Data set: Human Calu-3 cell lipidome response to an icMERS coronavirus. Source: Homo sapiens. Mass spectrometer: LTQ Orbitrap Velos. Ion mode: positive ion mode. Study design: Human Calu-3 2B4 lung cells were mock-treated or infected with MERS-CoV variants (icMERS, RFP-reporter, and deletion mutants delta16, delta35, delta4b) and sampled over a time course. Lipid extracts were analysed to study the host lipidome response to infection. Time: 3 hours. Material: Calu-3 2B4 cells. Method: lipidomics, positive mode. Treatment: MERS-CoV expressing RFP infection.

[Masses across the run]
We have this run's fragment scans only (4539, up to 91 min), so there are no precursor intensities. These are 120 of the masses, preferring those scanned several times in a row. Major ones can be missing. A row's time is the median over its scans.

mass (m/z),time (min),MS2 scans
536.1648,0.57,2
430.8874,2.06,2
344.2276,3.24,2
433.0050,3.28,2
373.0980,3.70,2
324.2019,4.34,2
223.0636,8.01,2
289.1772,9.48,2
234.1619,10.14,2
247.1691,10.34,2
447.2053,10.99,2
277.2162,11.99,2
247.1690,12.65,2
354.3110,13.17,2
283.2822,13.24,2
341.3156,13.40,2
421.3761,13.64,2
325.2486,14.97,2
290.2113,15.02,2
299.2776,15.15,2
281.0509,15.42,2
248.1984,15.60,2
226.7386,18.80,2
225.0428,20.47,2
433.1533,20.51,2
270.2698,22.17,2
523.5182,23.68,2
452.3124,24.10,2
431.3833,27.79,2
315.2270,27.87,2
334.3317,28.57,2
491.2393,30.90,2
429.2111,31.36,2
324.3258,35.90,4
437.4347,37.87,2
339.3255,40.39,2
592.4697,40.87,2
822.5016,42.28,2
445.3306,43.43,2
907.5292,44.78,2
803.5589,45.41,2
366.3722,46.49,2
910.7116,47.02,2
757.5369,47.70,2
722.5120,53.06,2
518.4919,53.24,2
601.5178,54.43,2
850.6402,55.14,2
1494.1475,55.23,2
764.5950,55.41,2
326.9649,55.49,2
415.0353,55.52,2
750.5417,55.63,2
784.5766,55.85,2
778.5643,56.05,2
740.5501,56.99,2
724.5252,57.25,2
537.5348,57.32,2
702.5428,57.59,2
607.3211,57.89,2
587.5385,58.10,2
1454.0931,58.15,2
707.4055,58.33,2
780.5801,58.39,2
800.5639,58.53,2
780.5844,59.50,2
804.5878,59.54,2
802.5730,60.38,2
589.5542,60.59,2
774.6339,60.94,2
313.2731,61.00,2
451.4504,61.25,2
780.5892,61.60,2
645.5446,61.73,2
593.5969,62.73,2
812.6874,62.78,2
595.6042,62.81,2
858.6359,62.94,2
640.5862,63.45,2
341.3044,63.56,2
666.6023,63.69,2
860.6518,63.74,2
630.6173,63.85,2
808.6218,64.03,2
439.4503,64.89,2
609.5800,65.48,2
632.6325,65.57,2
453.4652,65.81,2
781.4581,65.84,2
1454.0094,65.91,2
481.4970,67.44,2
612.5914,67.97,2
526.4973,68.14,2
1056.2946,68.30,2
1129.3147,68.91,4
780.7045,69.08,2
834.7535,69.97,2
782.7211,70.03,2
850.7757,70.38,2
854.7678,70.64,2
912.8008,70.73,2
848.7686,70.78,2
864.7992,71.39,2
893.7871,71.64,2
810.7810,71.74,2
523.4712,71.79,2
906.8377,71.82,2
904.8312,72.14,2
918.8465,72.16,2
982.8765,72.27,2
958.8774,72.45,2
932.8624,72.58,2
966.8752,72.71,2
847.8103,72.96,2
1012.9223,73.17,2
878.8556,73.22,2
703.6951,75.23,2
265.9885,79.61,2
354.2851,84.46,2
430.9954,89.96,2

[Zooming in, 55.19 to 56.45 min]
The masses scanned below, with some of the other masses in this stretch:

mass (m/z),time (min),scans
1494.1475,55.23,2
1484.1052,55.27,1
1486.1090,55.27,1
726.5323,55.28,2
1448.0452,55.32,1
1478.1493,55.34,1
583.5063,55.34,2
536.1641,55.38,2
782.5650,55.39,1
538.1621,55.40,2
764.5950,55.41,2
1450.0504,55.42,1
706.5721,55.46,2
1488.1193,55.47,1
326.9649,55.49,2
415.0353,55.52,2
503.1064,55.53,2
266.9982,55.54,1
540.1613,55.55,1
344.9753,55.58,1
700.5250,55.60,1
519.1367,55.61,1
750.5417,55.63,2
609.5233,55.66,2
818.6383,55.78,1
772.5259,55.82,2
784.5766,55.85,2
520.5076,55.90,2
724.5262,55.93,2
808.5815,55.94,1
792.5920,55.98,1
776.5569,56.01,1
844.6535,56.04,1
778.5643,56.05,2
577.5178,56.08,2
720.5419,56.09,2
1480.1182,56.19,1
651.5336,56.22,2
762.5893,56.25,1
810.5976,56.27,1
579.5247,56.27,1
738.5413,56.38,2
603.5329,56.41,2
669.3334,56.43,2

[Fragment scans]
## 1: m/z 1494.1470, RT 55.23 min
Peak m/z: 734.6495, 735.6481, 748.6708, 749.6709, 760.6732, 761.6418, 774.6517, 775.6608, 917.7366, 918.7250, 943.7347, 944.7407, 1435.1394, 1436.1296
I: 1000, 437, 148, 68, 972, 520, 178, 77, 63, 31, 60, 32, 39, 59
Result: Tentative composition C80H164N2NaO16P2+. Another ion of the same compound would help confirm this. Much of the strong signal is not assigned to this ion.

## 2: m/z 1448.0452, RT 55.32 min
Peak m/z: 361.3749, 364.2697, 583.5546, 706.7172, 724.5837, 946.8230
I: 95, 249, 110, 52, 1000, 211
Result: Tentative composition C82H149N2O14P2+. Another ion of the same compound would help confirm this. Much of the strong signal is not assigned to this ion.

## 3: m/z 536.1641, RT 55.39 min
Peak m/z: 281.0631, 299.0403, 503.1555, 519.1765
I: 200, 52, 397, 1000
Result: Reads as siloxane background ion. A better scan would help confirm this.

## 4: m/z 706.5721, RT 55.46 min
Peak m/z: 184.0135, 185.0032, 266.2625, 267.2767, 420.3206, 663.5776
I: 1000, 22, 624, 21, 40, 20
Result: Tentative composition C39H81NO7P+. A better scan would help confirm this.

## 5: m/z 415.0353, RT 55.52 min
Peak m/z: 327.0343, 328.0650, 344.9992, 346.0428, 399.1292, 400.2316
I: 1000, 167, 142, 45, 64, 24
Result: Reads as inorganic or metal-containing ion. A better scan would help confirm this.

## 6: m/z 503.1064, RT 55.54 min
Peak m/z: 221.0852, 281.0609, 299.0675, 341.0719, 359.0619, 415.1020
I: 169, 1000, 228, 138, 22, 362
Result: Reads as siloxane background ion. A better scan would help confirm this.

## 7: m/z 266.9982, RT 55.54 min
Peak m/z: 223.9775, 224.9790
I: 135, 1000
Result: Reads as inorganic or metal-containing ion. A better scan would help confirm this.

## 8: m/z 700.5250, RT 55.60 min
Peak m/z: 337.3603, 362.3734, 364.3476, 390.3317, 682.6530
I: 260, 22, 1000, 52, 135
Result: Tentative composition C39H75NO7P+. A better scan would help confirm this. Much of the strong signal is not assigned to this ion.

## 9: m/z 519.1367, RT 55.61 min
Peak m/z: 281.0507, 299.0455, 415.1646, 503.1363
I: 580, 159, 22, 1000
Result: Reads as siloxane background ion. A better scan would help confirm this.

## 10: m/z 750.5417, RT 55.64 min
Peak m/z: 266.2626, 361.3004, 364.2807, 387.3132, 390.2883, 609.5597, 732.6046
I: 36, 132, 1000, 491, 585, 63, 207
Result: Tentative composition C43H77NO7P+. A better scan would help confirm this.
Fragment ions:
  609.5597 C42H73O2+ (CH4NO5P lost)
  387.3132 C25H41NO2+•

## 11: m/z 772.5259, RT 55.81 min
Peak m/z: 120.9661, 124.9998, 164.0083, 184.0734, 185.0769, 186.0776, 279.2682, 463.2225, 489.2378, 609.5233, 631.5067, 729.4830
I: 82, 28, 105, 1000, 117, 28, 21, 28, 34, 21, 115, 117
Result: Tentative composition C43H76NNaO7P+. Likely class: Glycerophospholipids.
Fragment ions:
  729.4830 C41H71NaO7P+ (C2H5N lost)
  164.0083 C2H8NNaO4P+

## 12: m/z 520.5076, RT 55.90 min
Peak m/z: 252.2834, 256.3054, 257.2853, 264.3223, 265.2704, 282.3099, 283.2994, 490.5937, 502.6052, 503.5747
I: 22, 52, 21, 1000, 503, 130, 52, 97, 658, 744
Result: The ion is C34H66NO2+. A better scan would help confirm this. Much of the strong signal is not assigned to this ion.

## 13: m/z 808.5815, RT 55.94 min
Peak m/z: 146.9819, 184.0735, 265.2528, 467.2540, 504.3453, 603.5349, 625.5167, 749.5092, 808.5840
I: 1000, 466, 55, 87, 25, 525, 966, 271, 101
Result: Tentatively the lipid PC 36:2 (C44H84NO8P, [M+Na]+). A better scan would help confirm this.
Fragment ions:
  808.5840 C44H84NNaO8P+ precursor
  749.5092 C41H75NaO8P+ (C3H9N lost)
  603.5349 C39H71O4+
  467.2540 C23H41NaO6P+
  265.2528 C18H33O+
  146.9819 C2H5NaO4P+

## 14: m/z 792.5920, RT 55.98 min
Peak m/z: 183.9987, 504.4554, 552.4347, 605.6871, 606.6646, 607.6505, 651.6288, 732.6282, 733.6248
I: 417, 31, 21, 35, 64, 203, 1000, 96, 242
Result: Tentative composition C46H83NO7P+. A better scan would help confirm this.

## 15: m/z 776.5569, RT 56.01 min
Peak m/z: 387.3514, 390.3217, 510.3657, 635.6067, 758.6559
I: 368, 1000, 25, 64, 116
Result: Tentative composition C45H79NO7P+. A better scan would help confirm this.

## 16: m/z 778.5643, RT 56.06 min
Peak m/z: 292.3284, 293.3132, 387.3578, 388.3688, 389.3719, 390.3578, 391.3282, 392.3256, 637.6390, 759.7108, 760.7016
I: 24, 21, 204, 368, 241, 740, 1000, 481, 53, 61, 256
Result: Tentative composition C45H79NO7P+. The selected precursor is its M+2 isotope peak.

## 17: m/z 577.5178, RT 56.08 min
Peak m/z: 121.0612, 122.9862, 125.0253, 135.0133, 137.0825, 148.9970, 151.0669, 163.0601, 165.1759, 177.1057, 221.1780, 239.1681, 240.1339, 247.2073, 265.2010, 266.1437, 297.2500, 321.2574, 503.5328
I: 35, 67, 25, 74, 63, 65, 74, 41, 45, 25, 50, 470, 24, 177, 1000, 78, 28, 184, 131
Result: Tentative composition C37H69O4+. A better scan would help confirm this.

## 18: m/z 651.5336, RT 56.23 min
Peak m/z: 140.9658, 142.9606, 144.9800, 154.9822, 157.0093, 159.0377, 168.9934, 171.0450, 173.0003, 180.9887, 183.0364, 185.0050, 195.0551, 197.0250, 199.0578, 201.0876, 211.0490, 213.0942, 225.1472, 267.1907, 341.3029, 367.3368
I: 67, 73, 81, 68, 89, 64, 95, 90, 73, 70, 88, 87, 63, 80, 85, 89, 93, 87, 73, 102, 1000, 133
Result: The ion is C43H71O4+. A better scan would help confirm this.

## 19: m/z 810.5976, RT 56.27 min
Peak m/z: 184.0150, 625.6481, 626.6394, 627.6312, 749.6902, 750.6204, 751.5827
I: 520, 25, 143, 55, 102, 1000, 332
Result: Tentative composition C46H85NO8P+. A better scan would help confirm this.

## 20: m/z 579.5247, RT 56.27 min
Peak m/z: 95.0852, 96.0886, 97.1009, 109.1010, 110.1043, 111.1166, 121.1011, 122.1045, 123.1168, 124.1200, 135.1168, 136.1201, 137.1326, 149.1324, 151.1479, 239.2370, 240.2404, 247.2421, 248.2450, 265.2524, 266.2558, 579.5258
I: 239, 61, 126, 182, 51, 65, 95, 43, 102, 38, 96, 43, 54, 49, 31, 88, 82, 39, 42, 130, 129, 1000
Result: Candidate ion formulas, none certain: C39H67N2O+, score 0.11. Small ions: 151.1479 C11H19+, 149.1324 C11H17+, 137.1326 C10H17+, 135.1168 C10H15+, 123.1168 C9H15+, 121.1011 C9H13+, 111.1166 C8H15+, 109.1010 C8H13+, 97.1009 C7H13+, 95.0852 C7H11+.

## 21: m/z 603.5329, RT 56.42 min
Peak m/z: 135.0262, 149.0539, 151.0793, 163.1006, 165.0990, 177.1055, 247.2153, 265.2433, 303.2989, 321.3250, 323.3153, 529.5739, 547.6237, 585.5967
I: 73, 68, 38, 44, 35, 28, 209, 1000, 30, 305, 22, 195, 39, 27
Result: Tentative composition C39H71O4+. A better scan would help confirm this.

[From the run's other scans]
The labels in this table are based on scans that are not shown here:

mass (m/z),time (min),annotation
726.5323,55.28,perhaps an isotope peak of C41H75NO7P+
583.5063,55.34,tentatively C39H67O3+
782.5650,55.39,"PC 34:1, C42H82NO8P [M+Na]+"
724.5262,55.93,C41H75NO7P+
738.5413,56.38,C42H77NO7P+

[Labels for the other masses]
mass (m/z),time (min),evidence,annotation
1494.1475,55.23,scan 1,tentatively C80H164N2NaO16P2+ (the spectrum may be mixed)
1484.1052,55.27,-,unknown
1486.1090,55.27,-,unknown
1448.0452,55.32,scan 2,tentatively C82H149N2O14P2+ (the spectrum may be mixed)
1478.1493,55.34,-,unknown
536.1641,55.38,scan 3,probably a siloxane background ion
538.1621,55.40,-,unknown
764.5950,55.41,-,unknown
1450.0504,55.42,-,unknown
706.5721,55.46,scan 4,tentatively C39H81NO7P+
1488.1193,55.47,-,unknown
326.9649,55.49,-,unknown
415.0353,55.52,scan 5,probably an inorganic or metal-containing ion
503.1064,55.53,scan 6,probably a siloxane background ion
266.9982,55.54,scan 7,probably an inorganic or metal-containing ion
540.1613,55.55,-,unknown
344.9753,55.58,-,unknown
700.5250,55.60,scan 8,tentatively C39H75NO7P+ (the spectrum may be mixed)
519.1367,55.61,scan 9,probably a siloxane background ion
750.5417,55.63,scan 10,tentatively C43H77NO7P+
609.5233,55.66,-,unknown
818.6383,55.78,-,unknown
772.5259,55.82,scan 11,tentatively C43H76NNaO7P+
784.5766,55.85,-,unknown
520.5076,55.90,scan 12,probably C34H66NO2+ (the spectrum may be mixed)
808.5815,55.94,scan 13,"tentatively PC 36:2, C44H84NO8P [M+Na]+"
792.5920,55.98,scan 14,tentatively C46H83NO7P+
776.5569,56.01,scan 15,tentatively C45H79NO7P+
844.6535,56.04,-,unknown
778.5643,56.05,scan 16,perhaps an isotope peak of C45H79NO7P+
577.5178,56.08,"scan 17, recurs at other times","tentatively C37H69O4+ (perhaps background, or a peak's tail)"
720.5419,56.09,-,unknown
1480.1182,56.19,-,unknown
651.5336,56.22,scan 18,probably C43H71O4+
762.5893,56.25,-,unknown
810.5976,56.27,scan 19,tentatively C46H85NO8P+
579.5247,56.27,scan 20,unknown
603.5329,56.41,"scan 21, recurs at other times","tentatively C39H71O4+ (perhaps background, or a peak's tail)"
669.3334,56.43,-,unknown